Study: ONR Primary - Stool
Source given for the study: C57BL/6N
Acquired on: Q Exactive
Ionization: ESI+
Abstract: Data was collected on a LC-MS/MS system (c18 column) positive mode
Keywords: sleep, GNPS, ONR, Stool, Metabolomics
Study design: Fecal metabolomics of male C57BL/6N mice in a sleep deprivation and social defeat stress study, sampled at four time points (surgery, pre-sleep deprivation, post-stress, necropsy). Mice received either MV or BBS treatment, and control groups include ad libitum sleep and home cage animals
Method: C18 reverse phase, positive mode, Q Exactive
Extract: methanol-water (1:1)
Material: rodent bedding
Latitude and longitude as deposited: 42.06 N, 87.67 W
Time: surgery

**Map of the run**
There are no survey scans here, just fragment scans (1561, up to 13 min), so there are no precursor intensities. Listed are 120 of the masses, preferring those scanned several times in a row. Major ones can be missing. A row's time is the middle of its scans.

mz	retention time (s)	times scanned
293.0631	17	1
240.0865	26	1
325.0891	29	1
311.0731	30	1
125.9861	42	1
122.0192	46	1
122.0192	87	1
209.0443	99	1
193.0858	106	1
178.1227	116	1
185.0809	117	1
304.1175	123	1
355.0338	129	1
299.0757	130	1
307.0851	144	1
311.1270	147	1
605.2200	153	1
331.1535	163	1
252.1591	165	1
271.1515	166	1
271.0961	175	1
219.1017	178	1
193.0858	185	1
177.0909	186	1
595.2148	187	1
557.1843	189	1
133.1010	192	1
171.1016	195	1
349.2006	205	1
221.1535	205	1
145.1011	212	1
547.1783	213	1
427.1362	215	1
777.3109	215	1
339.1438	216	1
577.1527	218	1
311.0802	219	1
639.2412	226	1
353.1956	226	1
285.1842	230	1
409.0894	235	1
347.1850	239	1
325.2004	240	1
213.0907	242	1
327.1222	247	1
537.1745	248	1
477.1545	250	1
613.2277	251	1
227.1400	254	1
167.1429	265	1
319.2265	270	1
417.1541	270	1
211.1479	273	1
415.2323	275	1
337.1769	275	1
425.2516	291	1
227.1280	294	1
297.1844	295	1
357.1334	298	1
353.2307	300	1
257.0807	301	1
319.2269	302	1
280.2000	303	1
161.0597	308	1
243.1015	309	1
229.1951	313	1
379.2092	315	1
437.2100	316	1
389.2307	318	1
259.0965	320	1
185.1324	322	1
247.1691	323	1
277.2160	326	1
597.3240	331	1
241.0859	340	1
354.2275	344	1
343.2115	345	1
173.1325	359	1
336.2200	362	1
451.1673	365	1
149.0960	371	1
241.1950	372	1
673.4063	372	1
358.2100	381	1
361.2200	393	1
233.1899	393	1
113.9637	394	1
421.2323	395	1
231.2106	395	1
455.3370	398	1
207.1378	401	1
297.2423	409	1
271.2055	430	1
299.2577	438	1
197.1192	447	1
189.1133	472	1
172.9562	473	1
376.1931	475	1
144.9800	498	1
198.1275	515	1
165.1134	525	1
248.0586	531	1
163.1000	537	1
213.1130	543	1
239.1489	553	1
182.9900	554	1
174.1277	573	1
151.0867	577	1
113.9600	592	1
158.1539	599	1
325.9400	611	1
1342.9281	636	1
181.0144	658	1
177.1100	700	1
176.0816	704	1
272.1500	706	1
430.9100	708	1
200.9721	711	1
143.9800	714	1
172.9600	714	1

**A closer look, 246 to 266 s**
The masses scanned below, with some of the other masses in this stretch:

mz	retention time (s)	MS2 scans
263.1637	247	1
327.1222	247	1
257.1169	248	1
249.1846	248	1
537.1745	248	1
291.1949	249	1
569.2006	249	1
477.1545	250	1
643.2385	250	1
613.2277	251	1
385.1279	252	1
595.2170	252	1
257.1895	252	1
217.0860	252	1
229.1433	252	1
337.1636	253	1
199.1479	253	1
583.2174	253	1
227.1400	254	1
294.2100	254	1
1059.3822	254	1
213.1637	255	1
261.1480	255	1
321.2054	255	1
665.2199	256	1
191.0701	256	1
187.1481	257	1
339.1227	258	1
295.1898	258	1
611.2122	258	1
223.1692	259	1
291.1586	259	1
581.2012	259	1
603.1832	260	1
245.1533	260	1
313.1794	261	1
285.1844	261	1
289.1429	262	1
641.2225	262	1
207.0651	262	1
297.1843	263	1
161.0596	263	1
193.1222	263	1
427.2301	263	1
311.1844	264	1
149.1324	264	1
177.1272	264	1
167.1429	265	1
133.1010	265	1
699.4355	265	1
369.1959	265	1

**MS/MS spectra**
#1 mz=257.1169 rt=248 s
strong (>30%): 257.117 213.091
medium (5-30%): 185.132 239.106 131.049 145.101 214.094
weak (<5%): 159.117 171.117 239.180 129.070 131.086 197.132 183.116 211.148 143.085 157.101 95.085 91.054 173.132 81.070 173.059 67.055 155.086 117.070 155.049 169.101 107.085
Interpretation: The ion is C16H17O3+. Confidence 1.00.
Peak assignments: 129.070 C10H9+; 131.049 C9H7O+; 131.086 C10H11+; 145.101 C11H13+; 159.117 C12H15+ (C4H2O3 lost); 171.117 C13H15+ (C3H2O3 lost); 185.132 C14H17+ (C2O3 lost); 213.091 C14H13O2+ (C2H4O lost); 239.106 C16H15O2+ (H2O lost); 257.117 precursor

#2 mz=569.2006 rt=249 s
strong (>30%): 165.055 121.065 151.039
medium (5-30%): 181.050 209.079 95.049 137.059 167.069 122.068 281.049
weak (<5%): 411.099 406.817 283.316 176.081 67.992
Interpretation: Tentative composition C30H33O11+. Confidence 0.82.
Peak assignments: 95.049 C6H7O+; 121.065 C8H9O+; 137.059 C8H9O2+; 151.039 C8H7O3+; 165.055 C9H9O3+; 167.069 C9H11O3+; 181.050 C9H9O4+; 281.049 C9H13O10+

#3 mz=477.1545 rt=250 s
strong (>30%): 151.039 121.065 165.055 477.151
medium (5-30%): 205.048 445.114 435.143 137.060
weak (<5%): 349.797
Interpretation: Formula candidates: C27H25O8+ 0.80. If C27H25O8+: assigned product ions: 435.143 C25H23O7+, 165.055 C9H9O3+, 151.039 C8H7O3+, 137.060 C8H9O2+, 121.065 C8H9O+.

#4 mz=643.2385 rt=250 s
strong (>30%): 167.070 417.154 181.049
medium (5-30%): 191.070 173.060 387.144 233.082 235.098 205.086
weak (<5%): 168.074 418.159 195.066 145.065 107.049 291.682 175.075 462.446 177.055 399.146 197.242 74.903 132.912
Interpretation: Likely formula C33H38O13 ([M+H]+, ion C33H39O13+). Confidence 0.92. Likely class: Furanoid lignans.
Peak assignments: 167.070 C9H11O3+; 173.060 C11H9O2+; 181.049 C9H9O4+; 191.070 C11H11O3+; 205.086 C12H13O3+; 387.144 C21H23O7+; 417.154 C22H25O8+

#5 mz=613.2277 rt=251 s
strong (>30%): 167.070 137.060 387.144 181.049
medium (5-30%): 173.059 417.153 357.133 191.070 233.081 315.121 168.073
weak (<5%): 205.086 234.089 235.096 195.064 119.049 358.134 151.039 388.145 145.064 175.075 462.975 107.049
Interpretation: Likely formula C32H36O12 ([M+H]+, ion C32H37O12+). Confidence 0.79.
Peak assignments: 137.060 C8H9O2+; 167.070 C9H11O3+; 173.059 C11H9O2+; 181.049 C9H9O4+; 191.070 C11H11O3+; 205.086 C12H13O3+; 233.081 C13H13O4+; 357.133 C20H21O6+; 387.144 C21H23O7+

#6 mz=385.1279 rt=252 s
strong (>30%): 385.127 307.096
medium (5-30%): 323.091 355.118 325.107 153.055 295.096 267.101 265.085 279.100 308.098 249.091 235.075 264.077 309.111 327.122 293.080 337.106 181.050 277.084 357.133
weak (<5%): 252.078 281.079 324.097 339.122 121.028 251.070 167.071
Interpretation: The ion is C21H21O7+. Confidence 1.00.
Peak assignments: 121.028 C7H5O2+; 153.055 C8H9O3+; 167.071 C9H11O3+; 181.050 C9H9O4+; 235.075 C16H11O2+; 249.091 C17H13O2+; 251.070 C16H11O3+; 264.077 C17H12O3+•; 265.085 C17H13O3+; 267.101 C17H15O3+; 293.080 C18H13O4+ (C3H8O3 lost); 295.096 C18H15O4+ (C3H6O3 lost); 307.096 C19H15O4+ (C2H6O3 lost); 323.091 C19H15O5+ (C2H6O2 lost); 325.107 C19H17O5+ (C2H4O2 lost); 327.122 C19H19O5+ (C2H2O2 lost); 337.106 C20H17O5+ (CH4O2 lost); 339.122 C20H19O5+ (CH2O2 lost); 355.118 C20H19O6+ (CH2O lost); 357.133 C20H21O6+ (CO lost); 385.127 precursor

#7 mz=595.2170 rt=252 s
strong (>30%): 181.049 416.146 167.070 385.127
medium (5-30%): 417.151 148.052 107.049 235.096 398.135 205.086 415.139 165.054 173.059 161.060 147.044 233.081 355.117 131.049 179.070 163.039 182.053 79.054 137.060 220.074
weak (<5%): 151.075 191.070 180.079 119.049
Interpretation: The ion is C32H35O11+. This ion alone may not settle the call. Confidence 0.94.
Peak assignments: 79.054 C6H7+; 107.049 C7H7O+; 131.049 C9H7O+; 137.060 C8H9O2+; 147.044 C9H7O2+; 148.052 C9H8O2+•; 151.075 C9H11O2+; 161.060 C10H9O2+; 163.039 C9H7O3+; 165.054 C9H9O3+; 167.070 C9H11O3+; 173.059 C11H9O2+; 179.070 C10H11O3+; 181.049 C9H9O4+; 205.086 C12H13O3+; 233.081 C13H13O4+; 235.096 C13H15O4+; 355.117 C20H19O6+; 385.127 C21H21O7+; 398.135 C22H22O7+•; 415.139 C22H23O8+; 416.146 C22H24O8+•

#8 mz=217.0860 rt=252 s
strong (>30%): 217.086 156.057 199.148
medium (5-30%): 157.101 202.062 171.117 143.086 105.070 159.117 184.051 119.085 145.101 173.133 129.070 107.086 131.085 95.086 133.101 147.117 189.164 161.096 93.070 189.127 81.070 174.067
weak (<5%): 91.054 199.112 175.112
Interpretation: The ion is C13H13O3+. Confidence 0.96.
Peak assignments: 81.070 C6H9+; 91.054 C7H7+; 93.070 C7H9+; 105.070 C8H9+; 119.085 C9H11+ (C4H2O3 lost); 129.070 C10H9+ (C3H4O3 lost); 131.085 C10H11+ (C3H2O3 lost); 133.101 C10H13+ (C3O3 lost); 143.086 C11H11+ (C2H2O3 lost); 145.101 C11H13+ (C2O3 lost); 156.057 C11H8O+•; 161.096 C11H13O+ (C2O2 lost); 174.067 C11H10O2+•; 184.051 C12H8O2+•; 202.062 C12H10O3+•; 217.086 precursor

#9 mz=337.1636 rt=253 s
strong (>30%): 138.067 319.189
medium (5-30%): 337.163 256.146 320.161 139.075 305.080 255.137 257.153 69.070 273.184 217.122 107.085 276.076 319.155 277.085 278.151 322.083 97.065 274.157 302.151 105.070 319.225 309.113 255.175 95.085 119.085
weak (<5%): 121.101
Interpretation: Low-mass fragments fit 119.085 C9H11+, 107.085 C8H11+, 105.070 C8H9+, 97.065 C6H9O+, 95.085 C7H11+, 69.070 C5H9+.

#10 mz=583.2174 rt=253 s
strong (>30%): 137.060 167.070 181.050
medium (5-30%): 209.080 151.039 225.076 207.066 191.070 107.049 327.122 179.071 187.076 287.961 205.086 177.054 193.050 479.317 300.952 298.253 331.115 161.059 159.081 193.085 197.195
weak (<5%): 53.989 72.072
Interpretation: The ion is C31H35O11+. Confidence 0.98.
Peak assignments: 107.049 C7H7O+; 137.060 C8H9O2+; 151.039 C8H7O3+; 159.081 C11H11O+; 167.070 C9H11O3+; 177.054 C10H9O3+; 179.071 C10H11O3+; 181.050 C9H9O4+; 187.076 C12H11O2+; 191.070 C11H11O3+; 193.050 C10H9O4+; 193.085 C11H13O3+; 205.086 C12H13O3+; 207.066 C11H11O4+; 225.076 C11H13O5+; 327.122 C19H19O5+

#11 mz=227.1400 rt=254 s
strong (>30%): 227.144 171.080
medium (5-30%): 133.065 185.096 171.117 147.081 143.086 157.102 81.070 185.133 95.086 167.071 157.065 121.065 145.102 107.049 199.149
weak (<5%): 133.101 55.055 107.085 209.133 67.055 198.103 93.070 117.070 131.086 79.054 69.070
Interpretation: The ion is C16H19O+. Confidence 0.91.
Peak assignments: 55.055 C4H7+; 81.070 C6H9+; 95.086 C7H11+; 107.049 C7H7O+; 121.065 C8H9O+; 133.065 C9H9O+ (C7H10 lost); 133.101 C10H13+ (C6H6O lost); 143.086 C11H11+ (C5H8O lost); 145.102 C11H13+ (C5H6O lost); 147.081 C10H11O+ (C6H8 lost); 157.065 C11H9O+ (C5H10 lost); 157.102 C12H13+ (C4H6O lost); 171.080 C12H11O+ (C4H8 lost); 171.117 C13H15+ (C3H4O lost); 185.096 C13H13O+ (C3H6 lost); 185.133 C14H17+ (C2H2O lost); 199.149 C15H19+ (CO lost); 227.144 precursor

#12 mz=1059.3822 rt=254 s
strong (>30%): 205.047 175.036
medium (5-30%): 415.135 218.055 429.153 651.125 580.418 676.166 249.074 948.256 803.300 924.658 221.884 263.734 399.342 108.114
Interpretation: Tentative composition C53H64NaO21+. Confidence 0.58.
Peak assignments: 175.036 C8H8NaO3+; 205.047 C9H10NaO4+; 218.055 C10H11NaO4+•; 249.074 C11H14NaO5+; 415.135 C20H24NaO8+

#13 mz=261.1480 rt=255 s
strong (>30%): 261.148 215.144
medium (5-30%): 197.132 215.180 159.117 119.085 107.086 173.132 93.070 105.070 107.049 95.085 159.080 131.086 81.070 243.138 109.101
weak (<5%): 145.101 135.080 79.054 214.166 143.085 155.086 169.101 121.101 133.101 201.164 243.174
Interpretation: Likely formula C16H20O3 ([M+H]+, ion C16H21O3+). Confidence 0.77.
Peak assignments: 79.054 C6H7+; 81.070 C6H9+; 93.070 C7H9+; 95.085 C7H11+; 105.070 C8H9+; 107.049 C7H7O+; 107.086 C8H11+; 109.101 C8H13+; 119.085 C9H11+; 121.101 C9H13+; 131.086 C10H11+; 133.101 C10H13+; 135.080 C9H11O+; 143.085 C11H11+; 145.101 C11H13+; 155.086 C12H11+; 159.080 C11H11O+; 159.117 C12H15+; 169.101 C13H13+ (C3H8O3 lost); 173.132 C13H17+ (C3H4O3 lost); 197.132 C15H17+ (CH2O2 + H2O lost); 215.144 C15H19O+ (CH2O2 lost); 243.138 C16H19O2+ (H2O lost); 261.148 precursor

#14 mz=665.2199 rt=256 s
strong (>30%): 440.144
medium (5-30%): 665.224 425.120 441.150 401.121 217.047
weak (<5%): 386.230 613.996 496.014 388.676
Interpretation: Likely formula C33H38O13 ([M+Na]+, ion C33H38NaO13+). Confidence 0.98.
Peak assignments: 217.047 C10H10NaO4+; 401.121 C19H22NaO8+; 425.120 C21H22NaO8+; 440.144 C22H25NaO8+•; 665.224 precursor
Structure candidates for C33H38O13 [M+Na]+, most likely first: HDPP-syringaresinol, COc1cc(C(=O)C(CO)Oc2c(OC)cc(C3OCC4C(c5cc(OC)c(O)c(OC)c5)OCC34)cc2OC)cc(OC)c1O (in silico), p=0.23; other, p=0.77

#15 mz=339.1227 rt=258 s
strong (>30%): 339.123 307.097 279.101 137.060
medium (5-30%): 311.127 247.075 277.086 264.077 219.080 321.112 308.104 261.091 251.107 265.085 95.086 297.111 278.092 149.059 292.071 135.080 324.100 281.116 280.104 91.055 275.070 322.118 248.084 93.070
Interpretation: The ion is C20H19O5+. Confidence 1.00.
Peak assignments: 91.055 C7H7+; 93.070 C7H9+; 95.086 C7H11+; 135.080 C9H11O+; 137.060 C8H9O2+; 149.059 C9H9O2+; 219.080 C16H11O+; 247.075 C17H11O2+ (C3H8O3 lost); 251.107 C17H15O2+ (C3H4O3 lost); 261.091 C18H13O2+ (C2H6O3 lost); 265.085 C17H13O3+ (C3H6O2 lost); 275.070 C18H11O3+; 277.086 C18H13O3+ (C2H6O2 lost); 279.101 C18H15O3+ (C2H4O2 lost); 297.111 C18H17O4+ (C2H2O lost); 307.097 C19H15O4+ (CH4O lost); 308.104 C19H16O4+•; 311.127 C19H19O4+ (CO lost); 321.112 C20H17O4+ (H2O lost); 339.123 precursor

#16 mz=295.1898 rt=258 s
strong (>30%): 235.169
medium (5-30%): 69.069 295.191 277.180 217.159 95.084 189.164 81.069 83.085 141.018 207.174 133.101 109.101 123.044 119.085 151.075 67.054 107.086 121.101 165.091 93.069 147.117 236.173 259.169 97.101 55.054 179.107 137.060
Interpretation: Level 3: related to the [M+H-2H2O]+ ion of Canangalia H, COC(=O)C=C(C)CCC1C(C)(O)CCC(O)C1(C)C, with +CH2O2 (+46.0055 Da). (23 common, 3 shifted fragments) That gives C17H27O4+. Treat the relationship as a lead only.
Peak assignments: 55.054 C4H7+; 67.054 C5H7+; 69.069 C5H9+; 81.069 C6H9+; 83.085 C6H11+; 107.086 C8H11+; 109.101 C8H13+; 119.085 C9H11+; 121.101 C9H13+; 133.101 C10H13+; 137.060 C8H9O2+; 147.117 C11H15+; 151.075 C9H11O2+; 165.091 C10H13O2+; 179.107 C11H15O2+; 189.164 C14H21+; 217.159 C15H21O+ (C2H6O3 lost); 235.169 C15H23O2+ (C2H4O2 lost); 295.191 precursor

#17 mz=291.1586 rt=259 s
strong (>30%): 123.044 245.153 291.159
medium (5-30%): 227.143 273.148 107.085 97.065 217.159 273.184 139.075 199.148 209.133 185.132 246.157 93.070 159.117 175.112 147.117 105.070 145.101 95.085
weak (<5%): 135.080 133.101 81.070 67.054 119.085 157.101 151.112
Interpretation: Likely formula C17H22O4 ([M+H]+, ion C17H23O4+). Confidence 0.97.
Peak assignments: 67.054 C5H7+; 81.070 C6H9+; 93.070 C7H9+; 95.085 C7H11+; 97.065 C6H9O+; 105.070 C8H9+; 107.085 C8H11+; 119.085 C9H11+; 123.044 C7H7O2+; 133.101 C10H13+; 135.080 C9H11O+; 139.075 C8H11O2+; 145.101 C11H13+; 147.117 C11H15+; 151.112 C10H15O+; 157.101 C12H13+; 159.117 C12H15+; 175.112 C12H15O+; 185.132 C14H17+; 199.148 C15H19+ (C2H4O4 lost); 209.133 C16H17+; 217.159 C15H21O+ (C2H2O3 lost); 227.143 C16H19O+ (CH2O2 + H2O lost); 245.153 C16H21O2+ (CH2O2 lost); 273.148 C17H21O3+ (H2O lost); 291.159 precursor
Structure candidates for C17H22O4 [M+H]+, most likely first: CC1(C(=O)O)CCCC2(C)C3CCC(=O)C=C3C(=O)CC12, p=0.11; other, p=0.89

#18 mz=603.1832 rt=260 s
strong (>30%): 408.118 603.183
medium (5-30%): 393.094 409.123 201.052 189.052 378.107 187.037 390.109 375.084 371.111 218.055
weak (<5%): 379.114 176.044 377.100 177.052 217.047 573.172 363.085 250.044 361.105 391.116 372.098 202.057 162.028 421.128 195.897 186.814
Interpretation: Likely formula C31H32O11 ([M+Na]+, ion C31H32NaO11+). Confidence 0.99.
Peak assignments: 187.037 C9H8NaO3+; 189.052 C9H10NaO3+; 201.052 C10H10NaO3+; 371.111 C18H20NaO7+; 375.084 C20H16NaO6+; 377.100 C20H18NaO6+; 393.094 C20H18NaO7+; 408.118 C21H21NaO7+•; 603.183 precursor
Structure candidates for C31H32O11 [M+Na]+, most likely first: COc1cc(C(=O)C(CO)Oc2c(OC)cc(C3Oc4c(OC)cc(C=CC=O)cc4C3CO)cc2OC)ccc1O (in silico), p=0.16; other, p=0.84

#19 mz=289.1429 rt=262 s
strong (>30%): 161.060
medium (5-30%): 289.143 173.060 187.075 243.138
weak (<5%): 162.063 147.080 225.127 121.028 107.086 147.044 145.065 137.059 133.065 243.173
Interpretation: Tentatively CC1(C(=O)O)CCCC2(C)c3ccc(O)cc3C(=O)CC12 (C17H20O4, [M+H]+). Confidence 0.66. Likely class: Prenol lipids.
Peak assignments: 161.060 C10H9O2+; 173.060 C11H9O2+; 187.075 C12H11O2+; 243.138 C16H19O2+ (CH2O2 lost); 289.143 precursor
Structure candidates for C17H20O4 [M+H]+, most likely first: CC1(C(=O)O)CCCC2(C)c3ccc(O)cc3C(=O)CC12, p=0.66; CC1(C(=O)O)CCCC2(C)c3cc(O)ccc3C(=O)CC12 (in silico), p=0.03; other, p=0.31

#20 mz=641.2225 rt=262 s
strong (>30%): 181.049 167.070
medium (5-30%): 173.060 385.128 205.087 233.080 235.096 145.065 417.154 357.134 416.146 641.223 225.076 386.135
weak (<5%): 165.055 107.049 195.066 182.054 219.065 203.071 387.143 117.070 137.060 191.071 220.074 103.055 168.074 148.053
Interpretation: Likely formula C33H36O13 ([M+H]+, ion C33H37O13+). Confidence 0.77.
Peak assignments: 107.049 C7H7O+; 145.065 C10H9O+; 165.055 C9H9O3+; 167.070 C9H11O3+; 173.060 C11H9O2+; 181.049 C9H9O4+; 195.066 C10H11O4+; 203.071 C12H11O3+; 205.087 C12H13O3+; 219.065 C12H11O4+; 225.076 C11H13O5+; 233.080 C13H13O4+; 235.096 C13H15O4+; 357.134 C20H21O6+; 385.128 C21H21O7+; 417.154 C22H25O8+; 641.223 precursor

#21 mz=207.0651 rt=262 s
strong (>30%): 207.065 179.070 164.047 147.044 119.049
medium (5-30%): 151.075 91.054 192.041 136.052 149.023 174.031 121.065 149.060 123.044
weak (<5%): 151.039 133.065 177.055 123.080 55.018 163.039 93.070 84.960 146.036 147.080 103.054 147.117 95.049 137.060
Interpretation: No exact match. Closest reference: 3,4-Dimethoxycinnamic acid, COc1ccc(C=CC(=O)O)cc1OC ([M+H-H2O]+ 191.0703), shifted by +15.9949 (+O). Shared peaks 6, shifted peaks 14. That gives C11H11O4+. The link is tentative.
Peak assignments: 91.054 C7H7+; 95.049 C6H7O+; 103.054 C8H7+; 119.049 C8H7O+ (C3H4O3 lost); 121.065 C8H9O+ (C3H2O3 lost); 123.044 C7H7O2+ (C4H4O2 lost); 133.065 C9H9O+ (C2H2O3 lost); 136.052 C8H8O2+•; 147.044 C9H7O2+ (C2H4O2 lost); 149.023 C8H5O3+ (C3H6O lost); 149.060 C9H9O2+ (C2H2O2 lost); 151.075 C9H11O2+ (C2O2 lost); 163.039 C9H7O3+ (C2H4O lost); 164.047 C9H8O3+•; 177.055 C10H9O3+ (CH2O lost); 179.070 C10H11O3+ (CO lost); 192.041 C10H8O4+•; 207.065 precursor

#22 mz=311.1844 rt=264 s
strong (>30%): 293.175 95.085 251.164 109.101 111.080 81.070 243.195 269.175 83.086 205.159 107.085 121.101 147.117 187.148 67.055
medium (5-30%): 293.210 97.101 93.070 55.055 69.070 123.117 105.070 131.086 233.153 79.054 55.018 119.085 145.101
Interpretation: Tentative composition C17H27O5+. Confidence 0.66.
Peak assignments: 55.018 C3H3O+; 55.055 C4H7+; 67.055 C5H7+; 69.070 C5H9+; 79.054 C6H7+; 81.070 C6H9+; 83.086 C6H11+; 93.070 C7H9+; 95.085 C7H11+; 97.101 C7H13+; 105.070 C8H9+; 107.085 C8H11+; 109.101 C8H13+; 111.080 C7H11O+; 119.085 C9H11+; 121.101 C9H13+; 123.117 C9H15+; 131.086 C10H11+; 145.101 C11H13+; 147.117 C11H15+; 187.148 C14H19+; 205.159 C14H21O+; 233.153 C15H21O2+ (C2H6O3 lost); 251.164 C15H23O3+ (C2H4O2 lost); 269.175 C15H25O4+ (C2H2O lost); 293.175 C17H25O4+ (H2O lost)

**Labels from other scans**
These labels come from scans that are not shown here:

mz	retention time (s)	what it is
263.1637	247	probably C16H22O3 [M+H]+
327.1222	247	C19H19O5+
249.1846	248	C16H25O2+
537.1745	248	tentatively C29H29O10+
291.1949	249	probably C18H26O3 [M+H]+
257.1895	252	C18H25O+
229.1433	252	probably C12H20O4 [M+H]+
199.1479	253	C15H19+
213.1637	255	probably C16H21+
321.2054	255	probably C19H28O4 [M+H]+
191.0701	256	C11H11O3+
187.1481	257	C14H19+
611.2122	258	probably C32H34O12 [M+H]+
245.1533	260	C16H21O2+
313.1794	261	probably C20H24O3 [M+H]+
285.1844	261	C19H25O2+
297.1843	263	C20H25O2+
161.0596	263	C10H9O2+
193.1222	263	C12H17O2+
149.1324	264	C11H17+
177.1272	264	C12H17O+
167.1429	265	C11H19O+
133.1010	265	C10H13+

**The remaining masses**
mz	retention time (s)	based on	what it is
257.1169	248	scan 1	C16H17O3+
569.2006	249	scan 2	tentatively C30H33O11+
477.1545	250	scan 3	unknown
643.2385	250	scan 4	probably C33H38O13 [M+H]+
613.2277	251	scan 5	probably C32H36O12 [M+H]+
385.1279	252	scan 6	C21H21O7+
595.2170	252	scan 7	probably C32H35O11+
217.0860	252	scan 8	C13H13O3+
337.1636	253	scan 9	unknown
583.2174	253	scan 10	C31H35O11+
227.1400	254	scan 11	C16H19O+
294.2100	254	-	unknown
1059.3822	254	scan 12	tentatively C53H64NaO21+
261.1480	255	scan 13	probably C16H20O3 [M+H]+
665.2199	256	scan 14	probably C33H38O13 [M+Na]+
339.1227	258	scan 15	C20H19O5+
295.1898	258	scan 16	C17H27O4+
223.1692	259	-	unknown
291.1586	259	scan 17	probably C17H22O4 [M+H]+
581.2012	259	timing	probably [M+H]+ of the molecule that gives 603.1832 (C31H32O11)
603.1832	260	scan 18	probably C31H32O11 [M+Na]+
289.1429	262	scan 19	tentatively CC1(C(=O)O)CCCC2(C)c3ccc(O)cc3C(=O)CC12, C17H20O4 [M+H]+
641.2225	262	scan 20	probably C33H36O13 [M+H]+
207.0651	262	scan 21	C11H11O4+
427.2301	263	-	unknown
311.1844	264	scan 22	tentatively C17H27O5+
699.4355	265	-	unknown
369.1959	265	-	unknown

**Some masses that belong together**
- At 260 s, 2 masses probably come from one molecule, C31H32O11: 603.1832 [M+Na]+ and 581.2012 [M+H]+.